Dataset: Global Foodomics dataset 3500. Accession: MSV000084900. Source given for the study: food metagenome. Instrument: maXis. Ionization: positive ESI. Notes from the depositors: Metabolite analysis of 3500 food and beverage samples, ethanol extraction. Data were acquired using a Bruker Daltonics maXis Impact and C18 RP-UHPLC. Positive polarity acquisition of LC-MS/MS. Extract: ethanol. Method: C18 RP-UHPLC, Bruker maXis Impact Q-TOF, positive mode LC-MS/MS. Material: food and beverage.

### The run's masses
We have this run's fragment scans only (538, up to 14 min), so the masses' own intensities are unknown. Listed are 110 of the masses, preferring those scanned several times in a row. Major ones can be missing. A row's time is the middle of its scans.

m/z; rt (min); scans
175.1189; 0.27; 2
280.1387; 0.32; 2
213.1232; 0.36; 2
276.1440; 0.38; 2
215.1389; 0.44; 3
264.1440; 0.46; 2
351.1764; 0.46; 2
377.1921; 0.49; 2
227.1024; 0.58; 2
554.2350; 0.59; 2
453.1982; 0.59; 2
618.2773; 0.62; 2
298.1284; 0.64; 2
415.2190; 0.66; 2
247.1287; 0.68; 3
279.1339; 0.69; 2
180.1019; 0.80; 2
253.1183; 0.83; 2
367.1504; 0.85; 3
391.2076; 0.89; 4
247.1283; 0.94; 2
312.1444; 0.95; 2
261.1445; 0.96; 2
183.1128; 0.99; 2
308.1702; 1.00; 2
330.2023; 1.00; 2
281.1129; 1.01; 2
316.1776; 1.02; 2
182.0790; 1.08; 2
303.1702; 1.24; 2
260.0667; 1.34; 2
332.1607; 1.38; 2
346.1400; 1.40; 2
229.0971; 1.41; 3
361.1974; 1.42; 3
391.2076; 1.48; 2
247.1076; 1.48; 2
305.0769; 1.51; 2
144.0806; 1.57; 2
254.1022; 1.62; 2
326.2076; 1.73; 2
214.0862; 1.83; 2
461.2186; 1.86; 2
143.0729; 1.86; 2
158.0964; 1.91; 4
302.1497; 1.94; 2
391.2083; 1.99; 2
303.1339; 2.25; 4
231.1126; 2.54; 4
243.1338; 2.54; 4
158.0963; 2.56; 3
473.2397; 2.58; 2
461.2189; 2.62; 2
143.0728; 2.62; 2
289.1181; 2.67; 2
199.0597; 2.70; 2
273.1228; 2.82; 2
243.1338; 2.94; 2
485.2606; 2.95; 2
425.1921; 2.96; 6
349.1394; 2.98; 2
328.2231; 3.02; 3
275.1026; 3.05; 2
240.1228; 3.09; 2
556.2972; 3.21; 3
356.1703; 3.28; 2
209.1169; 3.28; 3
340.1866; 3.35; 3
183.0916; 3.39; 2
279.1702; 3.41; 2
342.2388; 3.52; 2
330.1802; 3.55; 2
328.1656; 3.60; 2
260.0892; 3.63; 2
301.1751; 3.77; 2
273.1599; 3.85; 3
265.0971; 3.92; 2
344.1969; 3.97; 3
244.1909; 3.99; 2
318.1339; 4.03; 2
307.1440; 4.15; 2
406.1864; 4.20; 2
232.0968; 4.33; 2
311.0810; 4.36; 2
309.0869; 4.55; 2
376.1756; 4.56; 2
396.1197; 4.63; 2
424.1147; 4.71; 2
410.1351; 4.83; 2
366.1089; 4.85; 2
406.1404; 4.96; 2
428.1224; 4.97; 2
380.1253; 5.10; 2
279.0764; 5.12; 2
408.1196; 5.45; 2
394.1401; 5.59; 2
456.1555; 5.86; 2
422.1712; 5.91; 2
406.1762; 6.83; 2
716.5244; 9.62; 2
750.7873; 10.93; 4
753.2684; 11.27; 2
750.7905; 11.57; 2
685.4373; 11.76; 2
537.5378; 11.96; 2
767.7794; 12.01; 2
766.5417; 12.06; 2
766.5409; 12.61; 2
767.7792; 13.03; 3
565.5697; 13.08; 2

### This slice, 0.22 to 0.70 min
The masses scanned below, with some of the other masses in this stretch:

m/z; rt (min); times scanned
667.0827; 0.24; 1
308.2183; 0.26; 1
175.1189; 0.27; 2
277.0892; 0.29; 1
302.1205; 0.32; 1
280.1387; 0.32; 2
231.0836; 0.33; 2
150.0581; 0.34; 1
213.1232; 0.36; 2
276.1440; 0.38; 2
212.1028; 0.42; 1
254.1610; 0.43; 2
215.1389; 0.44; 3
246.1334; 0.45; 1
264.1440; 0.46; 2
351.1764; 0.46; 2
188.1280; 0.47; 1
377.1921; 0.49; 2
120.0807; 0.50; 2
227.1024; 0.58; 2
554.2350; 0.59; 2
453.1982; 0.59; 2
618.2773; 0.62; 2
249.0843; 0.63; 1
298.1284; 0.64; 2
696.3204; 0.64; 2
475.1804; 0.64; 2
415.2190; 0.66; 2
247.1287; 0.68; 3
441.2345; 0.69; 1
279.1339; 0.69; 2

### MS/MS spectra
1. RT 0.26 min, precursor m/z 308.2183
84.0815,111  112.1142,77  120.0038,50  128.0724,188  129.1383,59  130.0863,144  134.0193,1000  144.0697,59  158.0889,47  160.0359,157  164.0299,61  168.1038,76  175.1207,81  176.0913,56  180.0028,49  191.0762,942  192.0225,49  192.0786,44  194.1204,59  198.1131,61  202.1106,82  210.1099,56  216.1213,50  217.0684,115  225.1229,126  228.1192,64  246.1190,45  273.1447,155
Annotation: Best ion formula, uncertain: C13H30N3O5+. A better scan would help confirm this. Some main peaks are unassigned, so the spectrum may be mixed.

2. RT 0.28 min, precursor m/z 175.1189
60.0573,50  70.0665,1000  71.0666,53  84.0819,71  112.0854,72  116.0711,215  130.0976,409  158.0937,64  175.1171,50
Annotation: Arginine, C6H14N4O2, [M+H]+, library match (level 2). SMILES NC(N)=NCCCC(N)C(=O)O. Class: Organic acids and derivatives > Carboxylic acids and derivatives.
Annotated peaks: 175.1171: C6H15N4O2+ precursor; 130.0976: C5H12N3O+ loss of CH3NO; 116.0711: C5H10NO2+ loss of CH5N3

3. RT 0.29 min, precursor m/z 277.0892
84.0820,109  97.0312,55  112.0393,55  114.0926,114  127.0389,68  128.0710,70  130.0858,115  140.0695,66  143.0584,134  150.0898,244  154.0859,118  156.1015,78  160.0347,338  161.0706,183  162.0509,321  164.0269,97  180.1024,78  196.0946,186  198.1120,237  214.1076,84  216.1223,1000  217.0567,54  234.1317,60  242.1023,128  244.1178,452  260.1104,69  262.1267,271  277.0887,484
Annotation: By mass alone: 156.1015 C8H14NO2+, 154.0859 C8H12NO2+, 130.0858 C6H12NO2+, 128.0710 C6H10NO2+, 127.0389 C6H7O3+, 112.0393 C5H6NO2+.

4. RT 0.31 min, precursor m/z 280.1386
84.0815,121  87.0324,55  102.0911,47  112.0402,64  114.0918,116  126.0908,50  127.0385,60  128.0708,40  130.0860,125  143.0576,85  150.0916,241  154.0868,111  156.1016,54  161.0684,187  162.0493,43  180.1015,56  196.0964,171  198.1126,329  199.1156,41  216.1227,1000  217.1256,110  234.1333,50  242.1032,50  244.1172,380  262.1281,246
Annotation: Level 3: related to the [M+H]+ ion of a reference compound, CC(C)(C)C(N)C(=O)OCC(=O)C(O)C(O)C(O)CO, with -CH2 (-14.0157 Da). Ion C11H22NO7+, neutral C11H21NO7. The link is tentative.
Annotated peaks: 262.1281: C11H20NO6+ loss of H2O; 244.1172: C11H18NO5+ loss of 2 H2O; 234.1333: C10H20NO5+ loss of CH2O2; 216.1227: C10H18NO4+ loss of CH2O2 + H2O; 198.1126: C10H16NO3+; 196.0964: C10H14NO3+; 156.1016: C8H14NO2+; 154.0868: C8H12NO2+; 150.0916: C9H12NO+; 130.0860: C6H12NO2+; 114.0918: C6H12NO+; 102.0911: C5H12NO+; 84.0815: C5H10N+

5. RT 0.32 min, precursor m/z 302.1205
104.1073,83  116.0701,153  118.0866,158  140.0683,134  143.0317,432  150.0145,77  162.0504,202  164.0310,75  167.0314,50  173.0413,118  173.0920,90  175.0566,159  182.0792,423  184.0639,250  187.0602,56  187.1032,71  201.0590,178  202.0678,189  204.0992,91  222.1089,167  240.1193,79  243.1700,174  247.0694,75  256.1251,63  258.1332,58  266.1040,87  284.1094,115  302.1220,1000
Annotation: Elutes with scan 4, and together they fit one molecule, C11H21NO7, as [M+H]+ there and [M+Na]+ here. That would make the ion C11H21NNaO7+.
Chance of each structure for C11H21NO7 [M+Na]+: CC(C)C(NC(C=O)C(O)C(O)C(O)CO)C(=O)O, p=17%; not listed, p=83%
Annotated peaks: 302.1220: C11H21NNaO7+ precursor; 202.0678: C6H13NNaO5+; 187.0602: C8H11O5+; 182.0792: C7H13NNaO3+; 173.0413: C5H10NaO5+; 167.0314: C6H8NaO4+; 143.0317: C4H8NaO4+; 140.0683: C5H11NNaO2+; 118.0866: C5H12NO2+; 116.0701: C5H10NO2+; 104.1073: C5H14NO+

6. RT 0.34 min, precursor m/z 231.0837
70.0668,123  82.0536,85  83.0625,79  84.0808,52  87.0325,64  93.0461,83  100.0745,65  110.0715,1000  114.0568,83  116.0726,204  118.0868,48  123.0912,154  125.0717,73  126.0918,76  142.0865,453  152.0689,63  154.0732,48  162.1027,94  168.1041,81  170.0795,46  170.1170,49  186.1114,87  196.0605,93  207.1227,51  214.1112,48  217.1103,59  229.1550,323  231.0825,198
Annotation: By mass alone: 162.1027 C9H12N3+, 123.0912 C7H11N2+, 110.0715 C5H8N3+, 84.0808 C5H10N+. Commonly read as 110.0715 (histidine immonium), though other structures fit.

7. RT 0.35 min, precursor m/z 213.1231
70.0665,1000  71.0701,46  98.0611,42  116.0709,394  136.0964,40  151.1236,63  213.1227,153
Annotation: Ion formula C10H17N2O3+; adduct and structure open. A better scan would help confirm this.

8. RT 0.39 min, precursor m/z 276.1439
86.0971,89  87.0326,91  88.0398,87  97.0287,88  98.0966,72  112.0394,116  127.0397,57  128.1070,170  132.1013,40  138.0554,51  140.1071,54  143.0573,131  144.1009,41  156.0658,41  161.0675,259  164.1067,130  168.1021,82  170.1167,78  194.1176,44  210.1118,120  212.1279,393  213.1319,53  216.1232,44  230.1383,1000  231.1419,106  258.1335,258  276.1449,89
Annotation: Ion formula C12H22NO6+; adduct and structure open.
Annotated peaks: 276.1449: C12H22NO6+ precursor; 258.1335: C12H20NO5+ loss of H2O; 230.1383: C11H20NO4+ loss of CH2O2; 216.1232: C10H18NO4+ loss of C2H4O2; 212.1279: C11H18NO3+ loss of CH2O2 + H2O; 210.1118: C11H16NO3+; 194.1176: C11H16NO2+; 170.1167: C9H16NO2+; 168.1021: C9H14NO2+; 164.1067: C10H14NO+; 156.0658: C7H10NO3+; 140.1071: C8H14NO+; 138.0554: C7H8NO2+; 132.1013: C6H14NO2+; 128.1070: C7H14NO+; 127.0397: C6H7O3+; 112.0394: C5H6NO2+; 98.0966: C6H12N+; 97.0287: C5H5O2+; 88.0398: C3H6NO2+; 86.0971: C5H12N+

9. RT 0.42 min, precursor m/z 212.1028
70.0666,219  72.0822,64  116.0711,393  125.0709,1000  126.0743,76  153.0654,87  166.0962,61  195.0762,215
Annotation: C9H14N3O3+; most likely C9H13N3O3 as [M+H]+. No structure assigned. Likely class: Carboxylic acids and derivatives.
Annotated peaks: 195.0762: C9H11N2O3+ loss of NH3; 153.0654: C7H9N2O2+ loss of C2H5NO; 125.0709: C6H9N2O+ loss of C3H5NO2; 116.0711: C5H10NO2+ loss of C4H4N2O

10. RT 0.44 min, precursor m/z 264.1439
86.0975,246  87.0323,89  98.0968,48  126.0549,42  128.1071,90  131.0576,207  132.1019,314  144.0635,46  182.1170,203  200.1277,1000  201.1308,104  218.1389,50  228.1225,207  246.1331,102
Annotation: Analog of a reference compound (CC(C)(C)C(N)C(=O)OCC(=O)C(O)C(O)C(O)CO); mass difference -30.0106, -CH2O. So [M+H]+ of C11H21NO6. The formula is firmer than the structure.
Annotated peaks: 246.1331: C11H20NO5+ loss of H2O; 228.1225: C11H18NO4+ loss of 2 H2O; 218.1389: C10H20NO4+ loss of CH2O2; 200.1277: C10H18NO3+ loss of CH2O2 + H2O; 182.1170: C10H16NO2+; 132.1019: C6H14NO2+; 128.1071: C7H14NO+; 126.0549: C6H8NO2+; 98.0968: C6H12N+

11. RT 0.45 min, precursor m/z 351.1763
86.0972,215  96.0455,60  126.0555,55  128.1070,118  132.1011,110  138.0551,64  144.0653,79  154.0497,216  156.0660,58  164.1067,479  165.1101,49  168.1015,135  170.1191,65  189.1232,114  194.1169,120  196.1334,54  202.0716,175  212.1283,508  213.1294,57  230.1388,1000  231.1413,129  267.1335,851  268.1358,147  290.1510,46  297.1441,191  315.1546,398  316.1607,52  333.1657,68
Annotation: C14H27N2O8+; most likely C14H26N2O8 as [M+H]+. No structure assigned. Likely class: Carboxylic acids and derivatives.
Chance of each structure for C14H26N2O8 [M+H]+: CC(C)CC(NCC(=O)C(O)C(O)C(O)CO)C(=O)NCC(=O)O (in silico), p=10%; CCC(C)C(NCC(=O)C(O)C(O)C(O)CO)C(=O)NCC(=O)O (in silico), p=4%; not listed, p=86%
Annotated peaks: 333.1657: C14H25N2O7+ loss of H2O; 315.1546: C14H23N2O6+ loss of 2 H2O; 297.1441: C14H21N2O5+ loss of 3 H2O; 267.1335: C13H19N2O4+; 230.1388: C11H20NO4+; 212.1283: C11H18NO3+; 202.0716: C8H12NO5+; 196.1334: C11H18NO2+; 194.1169: C11H16NO2+; 189.1232: C8H17N2O3+; 168.1015: C9H14NO2+; 164.1067: C10H14NO+; 156.0660: C7H10NO3+; 154.0497: C7H8NO3+; 144.0653: C6H10NO3+; 138.0551: C7H8NO2+; 132.1011: C6H14NO2+; 128.1070: C7H14NO+; 126.0555: C6H8NO2+; 86.0972: C5H12N+

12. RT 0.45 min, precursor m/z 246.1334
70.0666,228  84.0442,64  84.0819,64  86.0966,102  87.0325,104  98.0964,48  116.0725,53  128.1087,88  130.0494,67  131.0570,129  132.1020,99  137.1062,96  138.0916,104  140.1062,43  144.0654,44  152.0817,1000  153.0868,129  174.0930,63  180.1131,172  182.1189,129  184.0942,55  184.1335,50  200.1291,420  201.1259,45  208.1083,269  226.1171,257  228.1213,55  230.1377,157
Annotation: Ion formula C11H20NO5+; adduct and structure open. Another ion of the same compound would help confirm this. Some main peaks are unassigned, so the spectrum may be mixed.

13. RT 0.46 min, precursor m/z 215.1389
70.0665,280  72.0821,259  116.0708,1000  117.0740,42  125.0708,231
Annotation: C10H19N2O3+; most likely C10H18N2O3 as [M+H]+. No structure assigned. Likely class: Carboxylic acids and derivatives.
Annotated peaks: 125.0708: C6H9N2O+ loss of C4H10O2; 116.0708: C5H10NO2+ loss of C5H9NO

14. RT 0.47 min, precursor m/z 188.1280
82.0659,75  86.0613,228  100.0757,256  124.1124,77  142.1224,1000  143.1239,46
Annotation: C9H18NO3+; most likely C9H17NO3 as [M+H]+. No structure assigned. A better scan would help confirm this.
Annotated peaks: 142.1224: C8H16NO+ loss of CH2O2; 124.1124: C8H14N+ loss of CH2O2 + H2O; 100.0757: C5H10NO+ loss of C4H8O2; 82.0659: C5H8N+

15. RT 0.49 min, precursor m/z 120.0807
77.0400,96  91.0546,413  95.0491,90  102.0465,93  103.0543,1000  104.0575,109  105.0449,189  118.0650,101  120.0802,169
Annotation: Ion formula C8H10N+; adduct and structure open.
Annotated peaks: 120.0802: C8H10N+ precursor; 103.0543: C8H7+ loss of NH3; 91.0546: C7H7+ loss of CH3N

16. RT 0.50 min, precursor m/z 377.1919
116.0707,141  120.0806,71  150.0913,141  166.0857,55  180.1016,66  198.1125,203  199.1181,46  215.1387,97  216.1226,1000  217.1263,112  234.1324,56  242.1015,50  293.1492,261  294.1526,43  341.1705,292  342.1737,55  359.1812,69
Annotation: C16H29N2O8+; most likely C16H28N2O8 as [M+H]+. No structure assigned. Likely class: Carboxylic acids and derivatives.
Chance of each structure for C16H28N2O8 [M+H]+: CC(C)C(NCC(=O)C(O)C(O)C(O)CO)C(=O)N1CCCC1C(=O)O (in silico), p=14%; not listed, p=86%
Annotated peaks: 359.1812: C16H27N2O7+ loss of H2O; 341.1705: C16H25N2O6+ loss of 2 H2O; 293.1492: C15H21N2O4+; 242.1015: C11H16NO5+; 216.1226: C10H18NO4+; 215.1387: C10H19N2O3+; 198.1125: C10H16NO3+; 180.1016: C10H14NO2+; 166.0857: C9H12NO2+; 150.0913: C9H12NO+; 120.0806: C8H10N+; 116.0707: C5H10NO2+

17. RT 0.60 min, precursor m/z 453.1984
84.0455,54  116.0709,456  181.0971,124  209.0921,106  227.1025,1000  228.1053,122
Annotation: Ion formula C20H29N4O8+; adduct and structure open.
Annotated peaks: 227.1025: C10H15N2O4+; 209.0921: C10H13N2O3+; 181.0971: C9H13N2O2+; 116.0709: C5H10NO2+

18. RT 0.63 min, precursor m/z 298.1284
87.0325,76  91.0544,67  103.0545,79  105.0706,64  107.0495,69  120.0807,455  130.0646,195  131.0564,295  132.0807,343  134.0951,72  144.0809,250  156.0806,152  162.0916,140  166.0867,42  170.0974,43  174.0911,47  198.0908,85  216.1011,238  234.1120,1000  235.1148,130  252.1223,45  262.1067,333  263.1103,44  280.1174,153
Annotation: C14H20NO6+; most likely C14H19NO6 as [M+H]+. No structure assigned. Likely class: Carboxylic acids and derivatives.
Chance of each structure for C14H19NO6 [M+H]+: O=C(O)C(Cc1ccccc1)NCC1(O)OCC(O)C1O, p=28%; O=CC(NC(Cc1ccccc1)C(=O)O)C(O)C(O)CO (in silico), p=5%; O=C(O)C(Cc1ccccc1)N=CC(O)C(O)C(O)CO (in silico), p=3%; not listed, p=64%
Annotated peaks: 280.1174: C14H18NO5+ loss of H2O; 262.1067: C14H16NO4+ loss of 2 H2O; 252.1223: C13H18NO4+ loss of CH2O2; 234.1120: C13H16NO3+ loss of CH2O2 + H2O; 216.1011: C13H14NO2+; 198.0908: C13H12NO+; 174.0911: C11H12NO+; 170.0974: C12H12N+; 166.0867: C9H12NO2+; 162.0916: C10H12NO+; 156.0806: C11H10N+; 144.0809: C10H10N+; 132.0807: C9H10N+; 130.0646: C9H8N+; 120.0807: C8H10N+; 107.0495: C7H7O+; 105.0706: C8H9+; 103.0545: C8H7+; 91.0544: C7H7+

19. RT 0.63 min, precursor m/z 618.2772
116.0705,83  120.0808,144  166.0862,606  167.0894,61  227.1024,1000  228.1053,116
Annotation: C29H40N5O10+; most likely C29H39N5O10 as [M+H]+. No structure assigned. Likely class: Polypeptides.
Chance of each structure for C29H39N5O10 [M+H]+: NC(CCC(=O)O)C(=O)N1CCCC1C(=O)N1CCCC1C(=O)NC(CCC(=O)O)C(=O)NC(Cc1ccccc1)C(=O)O (in silico), p=17%; not listed, p=83%
Annotated peaks: 227.1024: C10H15N2O4+; 166.0862: C9H12NO2+; 120.0808: C8H10N+; 116.0705: C5H10NO2+

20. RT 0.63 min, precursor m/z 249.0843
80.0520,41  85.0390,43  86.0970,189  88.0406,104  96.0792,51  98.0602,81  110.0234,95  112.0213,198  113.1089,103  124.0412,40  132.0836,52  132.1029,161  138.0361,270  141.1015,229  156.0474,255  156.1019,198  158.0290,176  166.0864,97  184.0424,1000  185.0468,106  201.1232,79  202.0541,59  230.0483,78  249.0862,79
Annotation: Best ion formula, uncertain: C10H14N2NaO4+. Another ion of the same compound would help confirm this. Some main peaks are unassigned, so the spectrum may be mixed.

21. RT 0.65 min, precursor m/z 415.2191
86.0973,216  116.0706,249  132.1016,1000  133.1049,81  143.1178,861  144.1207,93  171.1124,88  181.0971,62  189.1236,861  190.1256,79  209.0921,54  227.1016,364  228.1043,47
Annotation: C18H31N4O7+; most likely C18H30N4O7 as [M+H]+. No structure assigned. Likely class: Polypeptides.
Annotated peaks: 209.0921: C10H13N2O3+; 189.1236: C8H17N2O3+; 181.0971: C9H13N2O2+; 171.1124: C8H15N2O2+; 143.1178: C7H15N2O+; 132.1016: C6H14NO2+; 116.0706: C5H10NO2+; 86.0973: C5H12N+

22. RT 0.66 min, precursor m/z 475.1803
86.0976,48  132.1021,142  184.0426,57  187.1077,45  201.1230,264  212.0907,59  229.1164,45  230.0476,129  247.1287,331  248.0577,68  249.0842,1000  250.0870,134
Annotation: Best ion formula, uncertain: C20H28N4NaO8+.
Annotated peaks: 249.0842: C10H14N2NaO4+; 247.1287: C10H19N2O5+; 229.1164: C8H18N2NaO4+; 201.1230: C9H17N2O3+; 187.1077: C8H15N2O3+; 132.1021: C6H14NO2+

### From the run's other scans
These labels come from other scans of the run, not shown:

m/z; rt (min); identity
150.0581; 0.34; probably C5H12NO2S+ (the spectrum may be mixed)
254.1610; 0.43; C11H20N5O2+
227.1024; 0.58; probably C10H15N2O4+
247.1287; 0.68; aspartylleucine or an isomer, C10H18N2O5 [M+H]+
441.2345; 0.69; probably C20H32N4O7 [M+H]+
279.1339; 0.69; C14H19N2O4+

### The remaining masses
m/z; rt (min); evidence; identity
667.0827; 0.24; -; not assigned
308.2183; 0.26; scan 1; tentatively C13H30N3O5+ (the spectrum may be mixed)
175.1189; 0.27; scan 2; putatively Arginine, C6H14N4O2 [M+H]+
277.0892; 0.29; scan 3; not assigned
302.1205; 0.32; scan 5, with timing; probably [M+Na]+ of the molecule that gives 280.1387 (C11H21NO7)
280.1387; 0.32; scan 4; probably C11H21NO7 [M+H]+
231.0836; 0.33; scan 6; not assigned
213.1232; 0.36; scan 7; probably C10H17N2O3+
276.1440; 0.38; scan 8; C12H22NO6+
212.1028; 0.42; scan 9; probably C9H13N3O3 [M+H]+
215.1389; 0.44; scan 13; probably C10H18N2O3 [M+H]+
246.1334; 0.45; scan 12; probably C11H20NO5+ (the spectrum may be mixed)
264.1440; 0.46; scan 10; probably C11H21NO6 [M+H]+
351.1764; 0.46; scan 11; probably C14H26N2O8 [M+H]+
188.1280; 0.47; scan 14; probably C9H17NO3 [M+H]+
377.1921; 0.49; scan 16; probably C16H28N2O8 [M+H]+
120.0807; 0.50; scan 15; C8H10N+
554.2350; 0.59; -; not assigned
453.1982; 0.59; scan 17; C20H29N4O8+
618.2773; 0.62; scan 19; probably C29H39N5O10 [M+H]+
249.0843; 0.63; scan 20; tentatively C10H14N2NaO4+ (the spectrum may be mixed)
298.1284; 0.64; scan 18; probably C14H19NO6 [M+H]+
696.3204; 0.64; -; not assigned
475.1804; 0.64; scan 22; tentatively C20H28N4NaO8+
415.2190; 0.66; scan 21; probably C18H30N4O7 [M+H]+

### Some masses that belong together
- At 0.32 min, 2 masses probably come from one molecule, C11H21NO7: 280.1387 [M+H]+ and 302.1205 [M+Na]+.